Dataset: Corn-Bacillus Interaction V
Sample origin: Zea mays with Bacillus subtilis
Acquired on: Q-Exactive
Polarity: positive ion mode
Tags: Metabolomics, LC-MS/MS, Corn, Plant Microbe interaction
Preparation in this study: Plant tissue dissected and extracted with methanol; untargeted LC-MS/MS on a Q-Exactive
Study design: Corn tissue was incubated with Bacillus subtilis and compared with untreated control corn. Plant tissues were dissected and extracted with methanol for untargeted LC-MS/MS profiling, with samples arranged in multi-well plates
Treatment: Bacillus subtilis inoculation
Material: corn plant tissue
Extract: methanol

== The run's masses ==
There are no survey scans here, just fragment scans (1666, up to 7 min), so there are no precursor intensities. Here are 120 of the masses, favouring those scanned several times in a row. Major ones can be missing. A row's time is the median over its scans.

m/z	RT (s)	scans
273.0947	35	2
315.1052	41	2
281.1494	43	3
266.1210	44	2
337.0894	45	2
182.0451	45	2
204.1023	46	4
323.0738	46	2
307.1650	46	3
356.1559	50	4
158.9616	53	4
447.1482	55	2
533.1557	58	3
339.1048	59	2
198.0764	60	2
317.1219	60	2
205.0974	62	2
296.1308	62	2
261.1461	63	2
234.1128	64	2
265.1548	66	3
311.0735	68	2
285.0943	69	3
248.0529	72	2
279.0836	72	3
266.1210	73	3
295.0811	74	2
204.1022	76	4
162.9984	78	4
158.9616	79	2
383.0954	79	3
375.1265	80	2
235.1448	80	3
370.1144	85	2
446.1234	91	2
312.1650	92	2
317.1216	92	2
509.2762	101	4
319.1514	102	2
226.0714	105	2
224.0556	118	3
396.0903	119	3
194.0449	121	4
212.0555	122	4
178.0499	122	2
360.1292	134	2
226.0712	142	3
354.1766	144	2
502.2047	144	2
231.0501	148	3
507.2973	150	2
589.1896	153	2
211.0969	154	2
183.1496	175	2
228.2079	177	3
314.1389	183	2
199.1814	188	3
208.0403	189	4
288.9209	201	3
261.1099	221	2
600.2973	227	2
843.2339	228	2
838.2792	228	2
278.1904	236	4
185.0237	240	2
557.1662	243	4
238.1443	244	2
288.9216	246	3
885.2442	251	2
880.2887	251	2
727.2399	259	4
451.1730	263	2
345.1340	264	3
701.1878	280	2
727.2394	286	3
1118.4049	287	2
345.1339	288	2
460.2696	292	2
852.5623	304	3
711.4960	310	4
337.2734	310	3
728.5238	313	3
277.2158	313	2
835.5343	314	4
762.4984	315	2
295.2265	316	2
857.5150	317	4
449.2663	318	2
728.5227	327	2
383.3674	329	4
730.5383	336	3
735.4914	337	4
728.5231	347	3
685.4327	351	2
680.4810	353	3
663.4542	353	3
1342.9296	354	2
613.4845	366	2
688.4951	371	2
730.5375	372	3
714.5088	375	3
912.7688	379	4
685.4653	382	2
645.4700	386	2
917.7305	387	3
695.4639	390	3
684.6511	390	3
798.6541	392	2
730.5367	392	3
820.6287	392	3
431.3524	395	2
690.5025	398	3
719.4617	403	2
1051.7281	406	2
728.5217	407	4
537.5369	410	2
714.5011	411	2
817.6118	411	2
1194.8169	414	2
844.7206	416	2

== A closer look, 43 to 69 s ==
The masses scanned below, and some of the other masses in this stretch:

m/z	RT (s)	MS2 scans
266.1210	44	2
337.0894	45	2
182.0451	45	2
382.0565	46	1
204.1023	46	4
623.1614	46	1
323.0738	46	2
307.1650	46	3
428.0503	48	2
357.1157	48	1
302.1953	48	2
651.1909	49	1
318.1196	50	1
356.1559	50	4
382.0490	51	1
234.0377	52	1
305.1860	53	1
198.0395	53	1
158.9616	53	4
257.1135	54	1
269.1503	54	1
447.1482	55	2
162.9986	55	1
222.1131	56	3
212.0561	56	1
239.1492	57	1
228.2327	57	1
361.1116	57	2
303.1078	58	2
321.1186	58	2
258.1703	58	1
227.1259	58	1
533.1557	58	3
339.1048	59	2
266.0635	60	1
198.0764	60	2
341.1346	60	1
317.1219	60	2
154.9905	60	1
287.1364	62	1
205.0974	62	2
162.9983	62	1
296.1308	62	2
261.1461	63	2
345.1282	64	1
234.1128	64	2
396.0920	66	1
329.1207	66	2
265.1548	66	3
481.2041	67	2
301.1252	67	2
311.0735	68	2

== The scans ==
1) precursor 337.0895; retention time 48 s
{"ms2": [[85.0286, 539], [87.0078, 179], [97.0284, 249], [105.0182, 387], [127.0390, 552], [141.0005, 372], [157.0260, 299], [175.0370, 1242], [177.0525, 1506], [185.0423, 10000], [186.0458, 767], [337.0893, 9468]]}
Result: The ion is C14H18NaO8+.
Fragment ions:
  85.0286 = C4H5O2+
  127.0390 = C6H7O3+
  175.0370 = C8H8NaO3+
  177.0525 = C8H10NaO3+
  185.0423 = C6H10NaO5+
  337.0893 = C14H18NaO8+ precursor

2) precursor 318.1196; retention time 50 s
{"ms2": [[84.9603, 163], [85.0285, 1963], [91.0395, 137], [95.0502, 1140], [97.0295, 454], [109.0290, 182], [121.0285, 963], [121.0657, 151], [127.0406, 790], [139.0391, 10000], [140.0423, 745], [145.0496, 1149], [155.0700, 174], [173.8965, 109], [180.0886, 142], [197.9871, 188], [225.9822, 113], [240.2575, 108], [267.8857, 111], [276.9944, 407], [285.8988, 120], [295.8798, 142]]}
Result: [M+NH4]+ of C13H16O8; a weak lead is Benzoic acid + 1O, O-Hex, O=C(O)c1ccc(OC2OC(CO)C(O)C(O)C2O)cc1 or something close to it.
Chance of each structure for C13H16O8 [M+NH4]+:
  Benzoic acid + 1O, O-Hex, O=C(O)c1ccc(OC2OC(CO)C(O)C(O)C2O)cc1 (0.14)
  glucosyl salicylate, O=C(OC1OC(CO)C(O)C(O)C1O)c1ccccc1O (0.04)
  1-(4-Hydroxybenzoyl)glucose, O=C(OC1OC(CO)C(O)C(O)C1O)c1ccc(O)cc1 (0.04)
  none of these (0.78)
Fragment ions:
  85.0285 = C4H5O2+
  95.0502 = C6H7O+
  121.0285 = C7H5O2+
  139.0391 = C7H7O3+
  145.0496 = C6H9O4+

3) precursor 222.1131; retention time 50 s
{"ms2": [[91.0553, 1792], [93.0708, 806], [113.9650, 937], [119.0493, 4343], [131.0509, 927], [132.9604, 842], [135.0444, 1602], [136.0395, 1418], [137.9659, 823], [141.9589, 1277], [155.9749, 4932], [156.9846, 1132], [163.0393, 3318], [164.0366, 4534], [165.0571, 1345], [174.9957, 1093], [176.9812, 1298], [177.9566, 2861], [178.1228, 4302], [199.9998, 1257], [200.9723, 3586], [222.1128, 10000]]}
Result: The ion is C12H16NO3+.

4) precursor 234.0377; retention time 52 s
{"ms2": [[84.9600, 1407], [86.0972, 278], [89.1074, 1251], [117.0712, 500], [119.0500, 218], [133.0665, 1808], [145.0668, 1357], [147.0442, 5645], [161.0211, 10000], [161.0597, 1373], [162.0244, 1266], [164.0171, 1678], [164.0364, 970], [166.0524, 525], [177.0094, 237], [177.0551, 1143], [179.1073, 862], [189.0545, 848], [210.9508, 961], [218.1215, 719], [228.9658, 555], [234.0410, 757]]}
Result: Likely formula C9H9NO5 ([M+Na]+, ion C9H9NNaO5+). This ion alone may not settle the call.
Fragment ions:
  147.0442 = C9H7O2+
  161.0211 = C7H6NaO3+

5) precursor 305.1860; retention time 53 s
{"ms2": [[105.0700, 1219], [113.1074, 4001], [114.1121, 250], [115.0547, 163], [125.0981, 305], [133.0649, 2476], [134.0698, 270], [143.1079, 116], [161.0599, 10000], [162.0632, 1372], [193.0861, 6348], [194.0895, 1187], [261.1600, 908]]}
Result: Tentative formulas, best first: C17H25N2O3+ 0.85. If right, neutral C17H24N2O3, [M+H]+. Assuming C17H25N2O3+: peaks explained: 261.1600 C15H21N2O2+, 193.0861 C11H13O3+, 161.0599 C10H9O2+, 133.0649 C9H9O+, 113.1074 C6H13N2+, 105.0700 C8H9+. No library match.

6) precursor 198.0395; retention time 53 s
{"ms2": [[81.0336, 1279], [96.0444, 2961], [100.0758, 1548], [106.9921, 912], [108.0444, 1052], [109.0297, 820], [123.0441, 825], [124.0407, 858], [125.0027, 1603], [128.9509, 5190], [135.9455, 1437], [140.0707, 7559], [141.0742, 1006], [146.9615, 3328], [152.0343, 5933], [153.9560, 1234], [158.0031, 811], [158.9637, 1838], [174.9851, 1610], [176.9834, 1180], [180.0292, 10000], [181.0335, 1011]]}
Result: Likely formula C8H7NO5 ([M+H]+, ion C8H8NO5+). Much of the strong signal is not assigned to this ion.

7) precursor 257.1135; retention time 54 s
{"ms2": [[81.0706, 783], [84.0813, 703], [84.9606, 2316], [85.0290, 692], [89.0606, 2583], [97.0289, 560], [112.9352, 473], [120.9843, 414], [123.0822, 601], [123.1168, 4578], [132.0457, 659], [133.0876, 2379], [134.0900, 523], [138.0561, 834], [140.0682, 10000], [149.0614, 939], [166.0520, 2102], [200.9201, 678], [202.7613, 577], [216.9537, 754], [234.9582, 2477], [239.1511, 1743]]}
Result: Best ion formula, uncertain: C11H17N2O5+. A better scan would help confirm this. Much of the strong signal is not assigned to this ion.

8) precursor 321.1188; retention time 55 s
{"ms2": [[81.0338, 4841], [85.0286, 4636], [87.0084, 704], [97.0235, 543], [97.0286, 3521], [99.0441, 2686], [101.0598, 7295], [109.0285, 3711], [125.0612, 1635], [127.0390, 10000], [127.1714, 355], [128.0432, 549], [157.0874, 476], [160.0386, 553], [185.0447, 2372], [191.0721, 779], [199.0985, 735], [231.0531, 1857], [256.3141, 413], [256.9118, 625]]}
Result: Likely formula C13H20O9 ([M+H]+, ion C13H21O9+).
Fragment ions:
  81.0338 = C5H5O+
  85.0286 = C4H5O2+
  87.0084 = C3H3O3+
  97.0286 = C5H5O2+
  99.0441 = C5H7O2+
  101.0598 = C5H9O2+
  109.0285 = C6H5O2+
  127.0390 = C6H7O3+
  185.0447 = C8H9O5+

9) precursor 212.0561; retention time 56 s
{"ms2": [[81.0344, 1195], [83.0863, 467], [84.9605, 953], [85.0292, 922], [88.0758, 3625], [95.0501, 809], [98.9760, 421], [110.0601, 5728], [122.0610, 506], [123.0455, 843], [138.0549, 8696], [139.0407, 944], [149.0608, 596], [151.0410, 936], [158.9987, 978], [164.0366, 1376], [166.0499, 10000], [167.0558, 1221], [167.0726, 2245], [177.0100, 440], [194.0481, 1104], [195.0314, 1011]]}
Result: Comes out with scan 4, and together they fit one molecule, C9H9NO5, as [M+Na]+ there and [M+H]+ here. The ion is then C9H10NO5+.
Chance of each structure for C9H9NO5 [M+H]+:
  DIMBOA, COc1ccc2c(c1)OC(O)C(=O)N2O (0.28)
  none of these (0.72)
Fragment ions:
  81.0344 = C5H5O+
  85.0292 = C4H5O2+
  95.0501 = C6H7O+
  110.0601 = C6H8NO+
  122.0610 = C7H8NO+
  138.0549 = C7H8NO2+
  166.0499 = C8H8NO3+

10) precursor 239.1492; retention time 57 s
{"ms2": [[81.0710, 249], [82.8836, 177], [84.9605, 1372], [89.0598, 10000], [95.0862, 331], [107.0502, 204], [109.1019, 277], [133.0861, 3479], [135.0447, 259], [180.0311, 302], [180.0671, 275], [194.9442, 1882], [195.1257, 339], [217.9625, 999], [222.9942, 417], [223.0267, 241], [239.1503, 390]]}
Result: Likely pentaethylene glycol, OCCOCCOCCOCCOCCO (C10H22O6, [M+H]+). Likely class: Organooxygen compounds.
Chance of each structure for C10H22O6 [M+H]+:
  pentaethylene glycol, OCCOCCOCCOCCOCCO (0.75)
  none of these (0.25)
Fragment ions:
  89.0598 = C4H9O2+ from *CCOCCO
  133.0861 = C6H13O3+ from *CCOCCOCCO
  239.1503 = C10H23O6+ precursor

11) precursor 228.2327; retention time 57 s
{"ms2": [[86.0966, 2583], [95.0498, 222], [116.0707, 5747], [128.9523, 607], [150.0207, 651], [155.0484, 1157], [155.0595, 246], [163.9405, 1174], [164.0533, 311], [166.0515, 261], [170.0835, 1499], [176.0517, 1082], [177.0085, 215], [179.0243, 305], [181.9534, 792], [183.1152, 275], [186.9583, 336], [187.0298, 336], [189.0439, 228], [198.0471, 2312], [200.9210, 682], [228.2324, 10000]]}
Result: Best ion formula, uncertain: C14H30NO+. A better scan would help confirm this. Much of the strong signal is not assigned to this ion.

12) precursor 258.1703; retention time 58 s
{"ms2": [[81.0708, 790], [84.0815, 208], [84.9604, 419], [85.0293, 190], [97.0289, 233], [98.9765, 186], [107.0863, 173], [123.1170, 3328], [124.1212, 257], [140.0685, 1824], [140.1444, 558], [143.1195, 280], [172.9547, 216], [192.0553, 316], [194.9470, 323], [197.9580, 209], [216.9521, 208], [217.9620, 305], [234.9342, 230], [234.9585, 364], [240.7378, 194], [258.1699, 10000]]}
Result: Likely formula C13H20O4 ([M+NH4]+, ion C13H24NO4+). A better scan would help confirm this.
Fragment ions:
  81.0708 = C6H9+
  85.0293 = C4H5O2+
  97.0289 = C5H5O2+
  107.0863 = C8H11+
  123.1170 = C9H15+
  258.1699 = C13H24NO4+ precursor

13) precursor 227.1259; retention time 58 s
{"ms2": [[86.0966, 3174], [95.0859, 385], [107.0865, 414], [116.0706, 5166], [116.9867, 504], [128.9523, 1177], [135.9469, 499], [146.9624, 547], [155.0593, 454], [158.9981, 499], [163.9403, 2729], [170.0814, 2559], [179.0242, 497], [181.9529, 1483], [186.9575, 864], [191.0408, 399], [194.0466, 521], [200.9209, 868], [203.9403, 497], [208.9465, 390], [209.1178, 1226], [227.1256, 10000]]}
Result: Small ions: 170.0814 C8H12NO3+, 86.0966 C5H12N+. Formula: undetermined. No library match.

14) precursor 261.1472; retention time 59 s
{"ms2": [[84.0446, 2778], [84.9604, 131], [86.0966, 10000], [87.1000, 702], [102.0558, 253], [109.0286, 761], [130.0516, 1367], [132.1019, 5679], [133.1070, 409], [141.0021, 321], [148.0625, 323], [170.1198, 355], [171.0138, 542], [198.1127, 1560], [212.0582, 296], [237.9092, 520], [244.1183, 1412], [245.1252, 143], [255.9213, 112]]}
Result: [M+H]+ of C11H20N2O5; a weak lead is gamma-Glutamylleucine, CC(C)CC(NC(=O)CCC(N)C(=O)O)C(=O)O or something close to it.
Chance of each structure for C11H20N2O5 [M+H]+:
  gamma-Glutamylleucine, CC(C)CC(NC(=O)CCC(N)C(=O)O)C(=O)O (0.37)
  gamma-Glu-Ile, CCC(C)C(NC(=O)CCC(N)C(=O)O)C(=O)O (0.11)
  2-[[(4S)-4-amino-4-carboxybutanoyl]amino]hexanoic acid, CCCCC(NC(=O)CCC(N)C(=O)O)C(=O)O (0.03)
  none of these (0.49)
Fragment ions:
  84.0446 = C4H6NO+
  86.0966 = C5H12N+
  109.0286 = C6H5O2+
  132.1019 = C6H14NO2+
  198.1127 = C10H16NO3+
  244.1183 = C11H18NO5+

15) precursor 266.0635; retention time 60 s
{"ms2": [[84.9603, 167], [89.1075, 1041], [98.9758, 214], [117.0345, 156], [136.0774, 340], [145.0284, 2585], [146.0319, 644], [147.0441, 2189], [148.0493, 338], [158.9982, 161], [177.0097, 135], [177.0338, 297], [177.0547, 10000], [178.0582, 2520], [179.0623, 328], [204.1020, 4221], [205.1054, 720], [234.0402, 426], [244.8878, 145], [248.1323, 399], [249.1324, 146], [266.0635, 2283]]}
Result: Best ion formula, uncertain: C10H13NNaO6+. This ion alone may not settle the call.
Fragment ions:
  145.0284 = C9H5O2+
  147.0441 = C9H7O2+
  177.0547 = C10H9O3+
  266.0635 = C10H13NNaO6+ precursor

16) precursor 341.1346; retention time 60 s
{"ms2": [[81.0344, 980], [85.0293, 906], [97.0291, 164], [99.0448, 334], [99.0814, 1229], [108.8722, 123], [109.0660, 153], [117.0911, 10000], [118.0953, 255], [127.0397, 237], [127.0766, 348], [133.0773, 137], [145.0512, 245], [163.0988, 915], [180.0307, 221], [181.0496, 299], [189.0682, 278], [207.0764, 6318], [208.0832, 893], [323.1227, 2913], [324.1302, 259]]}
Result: Best ion formula, uncertain: C15H21N2O7+.
Fragment ions:
  81.0344 = C5H5O+
  85.0293 = C4H5O2+
  99.0814 = C6H11O+
  117.0911 = C6H13O2+
  207.0764 = C10H11N2O3+
  323.1227 = C15H19N2O6+

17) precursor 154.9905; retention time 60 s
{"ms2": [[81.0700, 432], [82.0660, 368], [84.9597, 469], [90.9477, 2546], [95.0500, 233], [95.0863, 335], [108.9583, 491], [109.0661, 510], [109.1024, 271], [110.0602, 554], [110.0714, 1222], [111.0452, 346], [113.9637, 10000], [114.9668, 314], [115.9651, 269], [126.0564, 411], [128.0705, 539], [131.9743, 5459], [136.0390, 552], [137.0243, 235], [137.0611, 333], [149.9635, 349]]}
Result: Reads as inorganic or metal-containing ion.

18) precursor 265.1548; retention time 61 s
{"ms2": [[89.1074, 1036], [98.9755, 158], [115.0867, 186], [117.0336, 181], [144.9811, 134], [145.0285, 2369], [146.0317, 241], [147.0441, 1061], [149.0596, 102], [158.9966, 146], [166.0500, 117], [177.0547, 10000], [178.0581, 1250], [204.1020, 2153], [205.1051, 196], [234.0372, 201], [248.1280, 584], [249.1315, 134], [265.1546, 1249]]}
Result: C14H20N2O3, [M+H]+: Feruloylputrescine or an isomer (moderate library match). COc1cc(C=CC(=O)NCCCCN)ccc1O.
Fragment ions:
  89.1074 = C4H13N2+
  115.0867 = C5H11N2O+
  117.0336 = C8H5O+
  145.0285 = C9H5O2+
  147.0441 = C9H7O2+
  149.0596 = C9H9O2+
  177.0547 = C10H9O3+
  248.1280 = C14H18NO3+
  265.1546 = C14H21N2O3+ precursor

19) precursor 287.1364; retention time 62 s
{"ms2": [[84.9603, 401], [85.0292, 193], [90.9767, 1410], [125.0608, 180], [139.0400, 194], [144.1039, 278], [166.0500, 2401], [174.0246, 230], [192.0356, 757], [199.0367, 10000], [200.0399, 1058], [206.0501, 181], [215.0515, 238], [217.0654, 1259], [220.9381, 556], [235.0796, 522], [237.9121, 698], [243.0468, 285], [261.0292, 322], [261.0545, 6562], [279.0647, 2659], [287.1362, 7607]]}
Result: Elutes with scan 18, and together they fit one molecule, C14H20N2O3, as [M+H]+ there and [M+Na]+ here. That would make the ion C14H20N2NaO3+.

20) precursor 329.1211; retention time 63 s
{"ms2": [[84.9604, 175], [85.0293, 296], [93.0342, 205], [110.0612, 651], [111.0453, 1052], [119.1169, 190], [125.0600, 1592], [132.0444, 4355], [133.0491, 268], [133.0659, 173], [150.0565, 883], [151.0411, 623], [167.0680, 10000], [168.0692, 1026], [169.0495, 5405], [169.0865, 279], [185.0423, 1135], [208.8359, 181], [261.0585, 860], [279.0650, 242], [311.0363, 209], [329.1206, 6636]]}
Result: Likely formula C13H22O8 ([M+Na]+, ion C13H22NaO8+).
Fragment ions:
  125.0600 = C7H9O2+
  167.0680 = C7H12NaO3+
  169.0495 = C8H9O4+
  185.0423 = C6H10NaO5+
  261.0585 = C8H14NaO8+
  329.1206 = C13H22NaO8+ precursor

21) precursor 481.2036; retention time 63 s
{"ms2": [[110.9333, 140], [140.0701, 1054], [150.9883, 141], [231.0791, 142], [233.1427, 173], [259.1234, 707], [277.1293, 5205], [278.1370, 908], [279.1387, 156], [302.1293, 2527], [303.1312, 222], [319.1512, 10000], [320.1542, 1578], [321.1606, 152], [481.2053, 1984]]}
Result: Best ion formula, uncertain: C19H33N2O12+. This ion alone may not settle the call.
Fragment ions:
  140.0701 = C7H10NO2+
  259.1234 = C18H15N2+
  277.1293 = C12H21O7+
  319.1512 = C13H23N2O7+
  481.2053 = C19H33N2O12+ precursor

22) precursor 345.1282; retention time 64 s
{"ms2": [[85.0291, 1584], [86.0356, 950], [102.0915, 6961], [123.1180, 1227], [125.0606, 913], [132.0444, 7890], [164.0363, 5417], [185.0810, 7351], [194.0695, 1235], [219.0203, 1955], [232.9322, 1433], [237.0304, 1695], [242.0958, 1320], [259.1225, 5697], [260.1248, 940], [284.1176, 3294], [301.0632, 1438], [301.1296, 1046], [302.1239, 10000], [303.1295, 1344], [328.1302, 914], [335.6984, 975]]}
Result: Small ions: 102.0915 C5H12NO+, 85.0291 C4H5O2+. Formula: undetermined. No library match.

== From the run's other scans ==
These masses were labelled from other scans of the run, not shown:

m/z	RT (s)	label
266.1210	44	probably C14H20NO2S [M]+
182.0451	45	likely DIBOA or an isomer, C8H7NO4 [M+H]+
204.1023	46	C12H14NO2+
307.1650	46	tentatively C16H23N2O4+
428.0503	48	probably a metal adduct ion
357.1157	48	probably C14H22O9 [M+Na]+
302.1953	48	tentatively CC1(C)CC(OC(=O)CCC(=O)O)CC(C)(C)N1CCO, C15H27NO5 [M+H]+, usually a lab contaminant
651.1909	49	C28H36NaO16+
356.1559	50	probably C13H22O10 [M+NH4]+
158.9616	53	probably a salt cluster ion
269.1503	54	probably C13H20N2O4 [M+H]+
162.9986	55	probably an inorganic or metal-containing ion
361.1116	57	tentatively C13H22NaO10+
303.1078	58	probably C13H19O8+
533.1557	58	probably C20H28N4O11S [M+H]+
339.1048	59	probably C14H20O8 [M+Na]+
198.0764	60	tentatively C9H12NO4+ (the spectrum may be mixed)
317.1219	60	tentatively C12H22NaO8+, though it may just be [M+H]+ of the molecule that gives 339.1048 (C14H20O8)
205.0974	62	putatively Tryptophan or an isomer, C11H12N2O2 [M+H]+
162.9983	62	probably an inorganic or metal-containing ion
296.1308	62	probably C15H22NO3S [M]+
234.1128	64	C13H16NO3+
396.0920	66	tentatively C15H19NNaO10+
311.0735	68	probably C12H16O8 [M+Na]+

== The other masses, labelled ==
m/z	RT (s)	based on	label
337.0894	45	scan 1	C14H18NaO8+
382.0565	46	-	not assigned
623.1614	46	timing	probably [2M+Na]+ of the molecule that gives 318.1196 (tentatively Benzoic acid + 1O, O-Hex or an isomer)
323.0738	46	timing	probably [M+Na]+ of the molecule that gives 318.1196 (tentatively Benzoic acid + 1O, O-Hex or an isomer)
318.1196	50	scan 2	tentatively Benzoic acid + 1O, O-Hex or an isomer, C13H16O8 [M+NH4]+
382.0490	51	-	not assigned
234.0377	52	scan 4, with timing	probably [M+Na]+ of the molecule that gives 212.0561 (C9H9NO5)
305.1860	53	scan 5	not assigned
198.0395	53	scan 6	probably C8H7NO5 [M+H]+ (the spectrum may be mixed)
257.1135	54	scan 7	tentatively C11H17N2O5+ (the spectrum may be mixed)
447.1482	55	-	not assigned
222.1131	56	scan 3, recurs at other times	probably C12H16NO3+ (perhaps background, or a peak's tail)
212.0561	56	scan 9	probably C9H9NO5 [M+H]+
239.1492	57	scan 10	likely pentaethylene glycol, C10H22O6 [M+H]+, usually a lab contaminant
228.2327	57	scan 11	tentatively C14H30NO+ (the spectrum may be mixed)
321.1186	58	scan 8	probably C13H20O9 [M+H]+
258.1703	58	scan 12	probably C13H20O4 [M+NH4]+
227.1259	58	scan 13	not assigned
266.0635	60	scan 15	tentatively C10H13NNaO6+
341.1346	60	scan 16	tentatively C15H21N2O7+
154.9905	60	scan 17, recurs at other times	probably an inorganic or metal-containing ion (perhaps background, or a peak's tail)
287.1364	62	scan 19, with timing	probably [M+Na]+ of the molecule that gives 265.1548 (tentatively Feruloylputrescine or an isomer)
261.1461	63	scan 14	tentatively gamma-Glutamylleucine or an isomer, C11H20N2O5 [M+H]+
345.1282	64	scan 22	not assigned
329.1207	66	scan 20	probably C13H22O8 [M+Na]+
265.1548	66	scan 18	tentatively Feruloylputrescine or an isomer, C14H20N2O3 [M+H]+
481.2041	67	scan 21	tentatively C19H33N2O12+
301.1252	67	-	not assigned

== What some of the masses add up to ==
- At 50 s, 3 masses probably come from one molecule, tentatively Benzoic acid + 1O, O-Hex or an isomer (C13H16O8): 318.1196 [M+NH4]+, 323.0738 [M+Na]+ and 623.1614 [2M+Na]+.
- At 56 s, 2 masses probably come from one molecule, C9H9NO5: 212.0561 [M+H]+ and 234.0377 [M+Na]+.
- At 66 s, 2 masses probably come from one molecule, tentatively Feruloylputrescine or an isomer (C14H20N2O3): 265.1548 [M+H]+ and 287.1364 [M+Na]+.